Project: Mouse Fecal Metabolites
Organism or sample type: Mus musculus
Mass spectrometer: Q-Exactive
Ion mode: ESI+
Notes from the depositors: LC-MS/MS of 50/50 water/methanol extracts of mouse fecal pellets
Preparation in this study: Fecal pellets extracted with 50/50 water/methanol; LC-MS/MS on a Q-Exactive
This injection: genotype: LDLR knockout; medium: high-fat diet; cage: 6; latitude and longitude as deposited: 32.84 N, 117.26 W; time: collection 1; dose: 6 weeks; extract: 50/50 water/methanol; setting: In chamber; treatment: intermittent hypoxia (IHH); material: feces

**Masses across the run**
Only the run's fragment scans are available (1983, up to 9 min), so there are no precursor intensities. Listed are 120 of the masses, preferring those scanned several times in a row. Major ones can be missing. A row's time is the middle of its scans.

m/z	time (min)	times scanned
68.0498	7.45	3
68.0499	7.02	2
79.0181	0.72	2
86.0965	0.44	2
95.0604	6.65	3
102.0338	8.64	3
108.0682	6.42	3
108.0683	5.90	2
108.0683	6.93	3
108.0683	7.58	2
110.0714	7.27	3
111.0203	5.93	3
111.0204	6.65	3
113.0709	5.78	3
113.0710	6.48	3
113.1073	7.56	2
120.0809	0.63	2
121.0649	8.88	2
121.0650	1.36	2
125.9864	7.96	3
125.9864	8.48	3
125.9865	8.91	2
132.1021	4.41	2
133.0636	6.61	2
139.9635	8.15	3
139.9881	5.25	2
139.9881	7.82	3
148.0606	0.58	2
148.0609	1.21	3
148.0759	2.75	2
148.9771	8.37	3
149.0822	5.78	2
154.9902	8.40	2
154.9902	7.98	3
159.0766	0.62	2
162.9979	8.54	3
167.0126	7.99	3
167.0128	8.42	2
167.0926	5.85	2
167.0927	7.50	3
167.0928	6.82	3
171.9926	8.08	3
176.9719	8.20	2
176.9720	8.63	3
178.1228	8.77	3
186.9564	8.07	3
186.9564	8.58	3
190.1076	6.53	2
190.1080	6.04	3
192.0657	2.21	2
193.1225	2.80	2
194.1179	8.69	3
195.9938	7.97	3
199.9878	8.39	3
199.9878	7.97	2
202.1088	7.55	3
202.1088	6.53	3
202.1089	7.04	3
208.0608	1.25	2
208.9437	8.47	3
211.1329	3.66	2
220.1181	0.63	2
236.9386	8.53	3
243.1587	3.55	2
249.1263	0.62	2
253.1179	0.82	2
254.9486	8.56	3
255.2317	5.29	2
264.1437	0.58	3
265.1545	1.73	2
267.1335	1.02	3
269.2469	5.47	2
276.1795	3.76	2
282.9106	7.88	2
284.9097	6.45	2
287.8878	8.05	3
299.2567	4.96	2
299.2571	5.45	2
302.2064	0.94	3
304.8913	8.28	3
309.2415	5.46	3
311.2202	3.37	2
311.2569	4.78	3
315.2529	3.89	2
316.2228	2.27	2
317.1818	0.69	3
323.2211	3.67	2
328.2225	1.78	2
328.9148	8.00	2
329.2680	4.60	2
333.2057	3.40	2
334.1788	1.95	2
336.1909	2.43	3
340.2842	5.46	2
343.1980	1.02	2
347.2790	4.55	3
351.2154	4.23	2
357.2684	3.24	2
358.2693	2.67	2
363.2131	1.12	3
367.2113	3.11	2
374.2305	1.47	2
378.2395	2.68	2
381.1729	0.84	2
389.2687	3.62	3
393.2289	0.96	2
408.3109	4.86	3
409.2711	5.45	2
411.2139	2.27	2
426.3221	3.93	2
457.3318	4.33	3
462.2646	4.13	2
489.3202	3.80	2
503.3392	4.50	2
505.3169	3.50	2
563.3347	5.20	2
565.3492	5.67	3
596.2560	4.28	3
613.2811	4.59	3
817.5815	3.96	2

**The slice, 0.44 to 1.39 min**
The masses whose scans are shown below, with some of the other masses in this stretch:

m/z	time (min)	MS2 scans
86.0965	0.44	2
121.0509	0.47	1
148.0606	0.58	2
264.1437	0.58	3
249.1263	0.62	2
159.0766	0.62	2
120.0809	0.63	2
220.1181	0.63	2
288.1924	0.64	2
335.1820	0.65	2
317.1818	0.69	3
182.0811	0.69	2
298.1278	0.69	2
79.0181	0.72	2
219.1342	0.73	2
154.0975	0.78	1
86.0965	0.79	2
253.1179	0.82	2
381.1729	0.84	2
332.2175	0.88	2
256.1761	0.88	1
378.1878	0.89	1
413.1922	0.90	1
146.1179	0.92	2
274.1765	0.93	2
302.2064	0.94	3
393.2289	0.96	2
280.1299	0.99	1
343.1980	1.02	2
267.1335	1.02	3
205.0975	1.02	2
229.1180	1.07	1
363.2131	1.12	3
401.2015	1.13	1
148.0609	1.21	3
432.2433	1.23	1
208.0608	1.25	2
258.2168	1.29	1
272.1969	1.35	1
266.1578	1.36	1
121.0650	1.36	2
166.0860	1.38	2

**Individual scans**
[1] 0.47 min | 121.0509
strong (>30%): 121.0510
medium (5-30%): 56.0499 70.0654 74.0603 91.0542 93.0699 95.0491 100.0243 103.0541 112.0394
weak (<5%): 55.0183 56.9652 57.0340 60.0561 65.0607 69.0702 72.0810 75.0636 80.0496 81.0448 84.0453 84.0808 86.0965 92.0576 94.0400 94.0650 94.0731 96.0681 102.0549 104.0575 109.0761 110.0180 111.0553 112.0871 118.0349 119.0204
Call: Ion formula probably C5H5N4+.

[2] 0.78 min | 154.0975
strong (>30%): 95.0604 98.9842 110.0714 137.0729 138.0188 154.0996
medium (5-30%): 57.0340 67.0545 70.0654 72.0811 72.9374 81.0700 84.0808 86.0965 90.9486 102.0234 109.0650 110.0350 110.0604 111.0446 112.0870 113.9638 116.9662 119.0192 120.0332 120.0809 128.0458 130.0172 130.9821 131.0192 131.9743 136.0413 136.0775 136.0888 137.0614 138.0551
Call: [M+H]+ of C7H11N3O; a weak lead is N-Acetylhistamine, CC(=O)NCCc1c[nH]cn1 or something close to it.

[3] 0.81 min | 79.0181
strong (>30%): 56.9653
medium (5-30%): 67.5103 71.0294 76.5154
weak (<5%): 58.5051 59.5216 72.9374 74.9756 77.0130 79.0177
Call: Ion formula probably C5H3O+. Possibly formed in the source. Much of the strong signal is not assigned to this ion.

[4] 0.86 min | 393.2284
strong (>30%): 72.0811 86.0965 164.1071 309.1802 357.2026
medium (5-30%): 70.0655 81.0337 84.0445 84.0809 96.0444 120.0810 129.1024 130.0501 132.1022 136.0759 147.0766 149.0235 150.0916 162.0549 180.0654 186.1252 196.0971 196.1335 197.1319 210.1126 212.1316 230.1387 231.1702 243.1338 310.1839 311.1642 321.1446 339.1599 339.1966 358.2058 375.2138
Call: Neutral losses: 3 H2O to 339.1966. By mass alone: 130.0501 C5H8NO3+, 120.0810 C8H10N+, 86.0965 C5H12N+, 84.0809 C5H10N+, 84.0445 C4H6NO+, 72.0811 C4H10N+, 70.0655 C4H8N+. Often a marker: 120.0810 (phenylalanine immonium), 86.0965 (leucine or isoleucine immonium), 84.0809 (lysine or pipecolate immonium); isomers are possible.

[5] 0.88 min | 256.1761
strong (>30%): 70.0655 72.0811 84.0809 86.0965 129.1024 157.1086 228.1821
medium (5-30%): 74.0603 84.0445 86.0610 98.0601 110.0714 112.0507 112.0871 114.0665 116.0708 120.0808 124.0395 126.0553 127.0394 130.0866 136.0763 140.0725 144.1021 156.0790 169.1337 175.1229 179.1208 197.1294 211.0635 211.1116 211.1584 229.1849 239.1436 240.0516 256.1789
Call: Neutral losses: CO to 228.1821. By mass alone: 86.0610 C4H8NO+.

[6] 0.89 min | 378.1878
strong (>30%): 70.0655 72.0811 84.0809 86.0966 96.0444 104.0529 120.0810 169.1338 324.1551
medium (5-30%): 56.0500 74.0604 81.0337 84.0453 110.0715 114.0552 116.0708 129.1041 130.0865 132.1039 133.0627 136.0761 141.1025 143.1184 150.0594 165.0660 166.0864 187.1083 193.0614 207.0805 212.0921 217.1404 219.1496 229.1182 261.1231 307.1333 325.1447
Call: Neutral losses: 3 H2O to 324.1551. By mass alone: 120.0810 C8H10N+, 116.0708 C5H10NO2+, 114.0552 C5H8NO2+, 86.0966 C5H12N+, 84.0809 C5H10N+, 84.0453 C4H6NO+, 74.0604 C3H8NO+, 72.0811 C4H10N+, 70.0655 C4H8N+, 56.0500 C3H6N+. Often a marker: 120.0810 (phenylalanine immonium), 86.0966 (leucine or isoleucine immonium), 84.0809 (lysine or pipecolate immonium); isomers are possible. Ranked ion formulas (unconfirmed): C15H28N3O8+, score 0.08.

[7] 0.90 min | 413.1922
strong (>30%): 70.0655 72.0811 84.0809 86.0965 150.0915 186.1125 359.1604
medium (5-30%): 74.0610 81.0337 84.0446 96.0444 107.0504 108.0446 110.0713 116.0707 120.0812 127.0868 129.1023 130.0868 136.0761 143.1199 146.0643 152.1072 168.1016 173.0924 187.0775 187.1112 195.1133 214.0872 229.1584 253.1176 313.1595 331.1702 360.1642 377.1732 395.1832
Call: Neutral losses: 2 H2O to 377.1732, 3 H2O to 359.1604. Ranked ion formulas (unconfirmed): C19H29N2O8+, score 0.53. Top candidate: [M+H]+ of C19H28N2O8. Under C19H29N2O8+: fragment formulas: 395.1832 C19H27N2O7+, 377.1732 C19H25N2O6+, 359.1604 C19H23N2O5+, 313.1595 C11H25N2O8+, 253.1176 C12H17N2O4+, 229.1584 C16H21O+, 214.0872 C13H12NO2+, 195.1133 C10H15N2O2+, 187.1112 C13H15O+, 186.1125 C9H16NO3+, 173.0924 C7H13N2O3+, 168.1016 C9H14NO2+, 152.1072 C9H14NO+, 150.0915 C9H12NO+, 136.0761 C8H10NO+, 130.0868 C6H12NO2+, 129.1023 C6H13N2O+, 127.0868 C6H11N2O+, 120.0812 C8H10N+, 116.0707 C5H10NO2+, 108.0446 C6H6NO+, 107.0504 C7H7O+, 96.0444 C5H6NO+, 86.0965 C5H12N+, 84.0809 C5H10N+, 84.0446 C4H6NO+, 81.0337 C5H5O+, 74.0610 C3H8NO+, 72.0811 C4H10N+, 70.0655 C4H8N+.

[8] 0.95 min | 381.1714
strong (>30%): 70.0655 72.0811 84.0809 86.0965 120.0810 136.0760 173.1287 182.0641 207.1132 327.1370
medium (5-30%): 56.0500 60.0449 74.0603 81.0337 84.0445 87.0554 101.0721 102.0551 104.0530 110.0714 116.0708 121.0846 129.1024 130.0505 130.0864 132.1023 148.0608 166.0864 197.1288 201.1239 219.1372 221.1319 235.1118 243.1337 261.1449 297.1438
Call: Neutral losses: C6H10O4 to 235.1118. By mass alone: 130.0505 C5H8NO3+, 120.0810 C8H10N+, 116.0708 C5H10NO2+, 102.0551 C4H8NO2+, 101.0721 C4H9N2O+, 87.0554 C3H7N2O+, 86.0965 C5H12N+, 84.0809 C5H10N+, 84.0445 C4H6NO+, 74.0603 C3H8NO+, 72.0811 C4H10N+, 70.0655 C4H8N+, 60.0449 C2H6NO+, 56.0500 C3H6N+. Often a marker: 120.0810 (phenylalanine immonium), 86.0965 (leucine or isoleucine immonium), 84.0809 (lysine or pipecolate immonium); isomers are possible.

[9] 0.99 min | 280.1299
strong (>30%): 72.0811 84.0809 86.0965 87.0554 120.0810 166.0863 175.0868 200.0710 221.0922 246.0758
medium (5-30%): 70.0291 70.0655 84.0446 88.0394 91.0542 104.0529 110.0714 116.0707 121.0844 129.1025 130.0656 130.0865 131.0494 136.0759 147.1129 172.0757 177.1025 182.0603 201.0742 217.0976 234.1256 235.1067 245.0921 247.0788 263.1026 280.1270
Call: Neutral formula C13H17N3O4 ([M+H]+); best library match asparaginyl-phenylalanine, SMILES NC(=O)CC(N)C(=O)NC(Cc1ccccc1)C(=O)O.
Peak assignments: 70.0291 C3H4NO+ | 70.0655 C4H8N+ | 72.0811 C4H10N+ | 84.0809 C5H10N+ (C8H8N2O4 lost) | 86.0965 C5H12N+ (C8H6N2O4 lost) | 87.0554 C3H7N2O+ (C10H11NO3 lost) | 91.0542 C7H7+ benzyl/tropylium | 120.0810 C8H10N+ phenylalanine immonium | 130.0656 C9H8N+ (C4H10N2O4 lost) | 130.0865 C6H12NO2+ (C7H6N2O2 lost) | 131.0494 C9H7O+ (C4H11N3O3 lost) | 166.0863 C9H12NO2+ (C4H6N2O2 lost) | 172.0757 C11H10NO+ (C2H8N2O3 lost) | 175.0868 C10H11N2O+ (C3H7NO3 lost) | 177.1025 C10H13N2O+ (C3H5NO3 lost) | 182.0603 C12H8NO+ | 200.0710 C12H10NO2+ | 217.0976 C12H13N2O2+ (CH5NO2 lost) | 221.0922 C11H13N2O3+ (C2H5NO lost) | 234.1256 C12H16N3O2+ (CH2O2 lost) | 245.0921 C13H13N2O3+ (H2O + NH3 lost) | 263.1026 C13H15N2O4+ (NH3 lost) | 280.1270 C13H18N3O4+ precursor

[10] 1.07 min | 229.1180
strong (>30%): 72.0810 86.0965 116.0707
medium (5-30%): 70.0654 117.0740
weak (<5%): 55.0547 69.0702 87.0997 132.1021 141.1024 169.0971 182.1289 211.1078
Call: Composition C10H17N2O4+; not identified further. Class: Carboxylic acids and derivatives.
Peak assignments: 70.0654 C4H8N+ (C6H9NO4 lost) | 72.0810 C4H10N+ (C6H7NO4 lost) | 86.0965 C5H12N+ (C5H5NO4 lost) | 116.0707 C5H10NO2+ (C5H7NO2 lost)

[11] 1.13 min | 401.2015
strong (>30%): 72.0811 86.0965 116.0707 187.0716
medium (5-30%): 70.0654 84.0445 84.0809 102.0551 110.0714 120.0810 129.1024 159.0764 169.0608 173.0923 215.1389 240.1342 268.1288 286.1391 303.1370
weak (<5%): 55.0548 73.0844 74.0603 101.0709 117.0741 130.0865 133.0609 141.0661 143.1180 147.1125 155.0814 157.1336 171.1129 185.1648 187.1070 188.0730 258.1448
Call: C17H29N4O7+; most likely C17H28N4O7 as [M+H]+. No structure assigned.
Chance of each structure for C17H28N4O7 [M+H]+: CC(C)C(NC(=O)CNC(=O)C(N)CCC(=O)O)C(=O)N1CCCC1C(=O)O (in silico) 0.16 | none of these 0.84
Peak assignments: 70.0654 C4H8N+ | 72.0811 C4H10N+ | 84.0445 C4H6NO+ | 84.0809 C5H10N+ | 86.0965 C5H12N+ | 102.0551 C4H8NO2+ | 110.0714 C5H8N3+ | 116.0707 C5H10NO2+ | 120.0810 C8H10N+ | 129.1024 C6H13N2O+ | 141.0661 C6H9N2O2+ | 143.1180 C7H15N2O+ | 159.0764 C6H11N2O3+ | 169.0608 C7H9N2O3+ | 173.0923 C7H13N2O3+ | 187.0716 C7H11N2O4+ | 215.1389 C10H19N2O3+ (C7H10N2O4 lost) | 240.1342 C11H18N3O3+ (C6H11NO4 lost) | 258.1448 C11H20N3O4+ (C6H9NO3 lost) | 268.1288 C12H18N3O4+ (C5H11NO3 lost) | 286.1391 C12H20N3O5+ (C5H9NO2 lost)

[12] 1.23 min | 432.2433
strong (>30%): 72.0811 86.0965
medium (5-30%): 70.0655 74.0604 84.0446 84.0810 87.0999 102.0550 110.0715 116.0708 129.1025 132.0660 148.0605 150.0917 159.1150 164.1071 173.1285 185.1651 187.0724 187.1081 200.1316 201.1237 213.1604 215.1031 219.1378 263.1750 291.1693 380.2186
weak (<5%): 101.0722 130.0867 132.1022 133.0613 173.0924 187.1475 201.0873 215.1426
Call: By mass alone: 132.0660 C5H10NO3+, 116.0708 C5H10NO2+, 102.0550 C4H8NO2+, 86.0965 C5H12N+, 84.0810 C5H10N+, 84.0446 C4H6NO+, 74.0604 C3H8NO+, 72.0811 C4H10N+, 70.0655 C4H8N+. Often a marker: 86.0965 (leucine or isoleucine immonium); isomers are possible.

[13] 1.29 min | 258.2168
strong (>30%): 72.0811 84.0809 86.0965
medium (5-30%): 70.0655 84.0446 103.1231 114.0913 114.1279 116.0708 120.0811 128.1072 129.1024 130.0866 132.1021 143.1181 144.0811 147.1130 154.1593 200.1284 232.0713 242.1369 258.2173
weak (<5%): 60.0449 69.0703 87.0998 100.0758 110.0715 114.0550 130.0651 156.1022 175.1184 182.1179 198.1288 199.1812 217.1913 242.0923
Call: C13H28N3O2+; most likely C13H27N3O2 as [M+H]+. No structure assigned. Class: Carboxylic acids and derivatives.
Peak assignments: 69.0703 C5H9+ (C8H19N3O2 lost) | 70.0655 C4H8N+ (C9H20N2O2 lost) | 72.0811 C4H10N+ (C9H18N2O2 lost) | 84.0446 C4H6NO+ (C9H22N2O lost) | 84.0809 C5H10N+ (C8H18N2O2 lost) | 86.0965 C5H12N+ (C8H16N2O2 lost) | 100.0758 C5H10NO+ (C8H18N2O lost) | 103.1231 C5H15N2+ (C8H13NO2 lost) | 110.0715 C5H8N3+ | 114.0550 C5H8NO2+ (C8H20N2 lost) | 114.0913 C6H12NO+ (C7H16N2O lost) | 114.1279 C7H16N+ (C6H12N2O2 lost) | 116.0708 C5H10NO2+ (C8H18N2 lost) | 120.0811 C8H10N+ | 128.1072 C7H14NO+ (C6H14N2O lost) | 129.1024 C6H13N2O+ (C7H15NO lost) | 130.0866 C6H12NO2+ (C7H16N2 lost) | 132.1021 C6H14NO2+ (C7H14N2 lost) | 143.1181 C7H15N2O+ (C6H13NO lost) | 147.1130 C6H15N2O2+ (C7H13N lost) | 154.1593 C10H20N+ (C3H8N2O2 lost) | 156.1022 C8H14NO2+ (C5H14N2 lost) | 258.2173 C13H28N3O2+ precursor

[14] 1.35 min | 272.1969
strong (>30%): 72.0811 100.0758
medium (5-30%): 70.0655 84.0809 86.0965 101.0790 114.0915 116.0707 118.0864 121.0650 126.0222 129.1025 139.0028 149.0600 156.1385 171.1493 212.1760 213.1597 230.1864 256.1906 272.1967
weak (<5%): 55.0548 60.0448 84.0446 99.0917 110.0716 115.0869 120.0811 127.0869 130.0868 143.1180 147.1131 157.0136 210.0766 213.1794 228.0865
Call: Ion formula probably C13H26N3O3+. Class: Carboxylic acids and derivatives.
Peak assignments: 55.0548 C4H7+ | 70.0655 C4H8N+ | 72.0811 C4H10N+ | 84.0446 C4H6NO+ (C9H20N2O2 lost) | 84.0809 C5H10N+ (C8H16N2O3 lost) | 86.0965 C5H12N+ (C8H14N2O3 lost) | 99.0917 C5H11N2+ (C8H15NO3 lost) | 100.0758 C5H10NO+ (C8H16N2O2 lost) | 114.0915 C6H12NO+ (C7H14N2O2 lost) | 116.0707 C5H10NO2+ (C8H16N2O lost) | 118.0864 C5H12NO2+ (C8H14N2O lost) | 121.0650 C8H9O+ | 129.1025 C6H13N2O+ (C7H13NO2 lost) | 130.0868 C6H12NO2+ (C7H14N2O lost) | 149.0600 C9H9O2+ | 156.1385 C9H18NO+ (C4H8N2O2 lost) | 171.1493 C9H19N2O+ (C4H7NO2 lost) | 212.1760 C11H22N3O+ (C2H4O2 lost) | 213.1597 C11H21N2O2+ (C2H5NO lost) | 230.1864 C11H24N3O2+ (C2H2O lost) | 272.1967 C13H26N3O3+ precursor

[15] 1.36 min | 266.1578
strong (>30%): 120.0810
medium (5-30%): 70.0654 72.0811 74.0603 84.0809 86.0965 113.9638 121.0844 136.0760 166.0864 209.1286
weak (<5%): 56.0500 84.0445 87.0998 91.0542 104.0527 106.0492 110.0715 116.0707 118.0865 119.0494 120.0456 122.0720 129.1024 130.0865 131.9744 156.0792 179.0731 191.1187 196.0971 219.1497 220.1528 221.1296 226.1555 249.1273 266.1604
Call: [M+H]+ of C14H20N2O3; a weak lead is Phenylalanylvaline, CC(C)C(NC(=O)C(N)Cc1ccccc1)C(=O)O or something close to it. What was isolated is the M+1 isotope of that ion.

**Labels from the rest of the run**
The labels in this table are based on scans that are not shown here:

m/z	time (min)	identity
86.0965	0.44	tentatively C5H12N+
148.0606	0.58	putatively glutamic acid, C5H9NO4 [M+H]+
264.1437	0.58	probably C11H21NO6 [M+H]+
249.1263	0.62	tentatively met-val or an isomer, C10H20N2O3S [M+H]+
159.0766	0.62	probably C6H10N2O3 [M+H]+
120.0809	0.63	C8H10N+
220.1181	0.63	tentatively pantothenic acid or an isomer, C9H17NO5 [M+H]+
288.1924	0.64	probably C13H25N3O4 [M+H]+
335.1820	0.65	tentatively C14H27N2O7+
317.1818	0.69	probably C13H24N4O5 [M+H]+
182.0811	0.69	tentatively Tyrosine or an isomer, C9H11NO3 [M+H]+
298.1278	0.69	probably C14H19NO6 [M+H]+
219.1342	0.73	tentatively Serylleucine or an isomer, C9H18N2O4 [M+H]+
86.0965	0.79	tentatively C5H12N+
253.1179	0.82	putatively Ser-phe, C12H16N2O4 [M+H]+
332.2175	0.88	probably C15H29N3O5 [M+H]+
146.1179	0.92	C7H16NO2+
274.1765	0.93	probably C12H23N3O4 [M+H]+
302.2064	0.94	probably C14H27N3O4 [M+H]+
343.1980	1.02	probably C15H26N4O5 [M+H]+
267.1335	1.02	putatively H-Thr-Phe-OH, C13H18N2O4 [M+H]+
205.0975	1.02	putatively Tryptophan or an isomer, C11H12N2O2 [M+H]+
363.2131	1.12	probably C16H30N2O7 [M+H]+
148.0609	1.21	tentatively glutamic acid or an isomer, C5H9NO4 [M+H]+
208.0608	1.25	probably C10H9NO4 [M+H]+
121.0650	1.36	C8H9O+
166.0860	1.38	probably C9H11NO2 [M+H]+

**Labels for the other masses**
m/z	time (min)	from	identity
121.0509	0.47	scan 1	tentatively C5H5N4+
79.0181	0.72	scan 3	tentatively C5H3O+ (the spectrum may be mixed)
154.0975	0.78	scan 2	tentatively N-Acetylhistamine or an isomer, C7H11N3O [M+H]+
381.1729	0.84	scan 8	unassigned
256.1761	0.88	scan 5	unassigned
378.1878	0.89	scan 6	unassigned
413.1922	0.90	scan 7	unassigned
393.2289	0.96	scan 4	unassigned
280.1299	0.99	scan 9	putatively asparaginyl-phenylalanine, C13H17N3O4 [M+H]+
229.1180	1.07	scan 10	C10H17N2O4+
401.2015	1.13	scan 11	probably C17H28N4O7 [M+H]+
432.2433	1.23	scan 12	unassigned
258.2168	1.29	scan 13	probably C13H27N3O2 [M+H]+
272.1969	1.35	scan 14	tentatively C13H26N3O3+
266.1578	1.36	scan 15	perhaps an isotope peak of C14H21N2O3+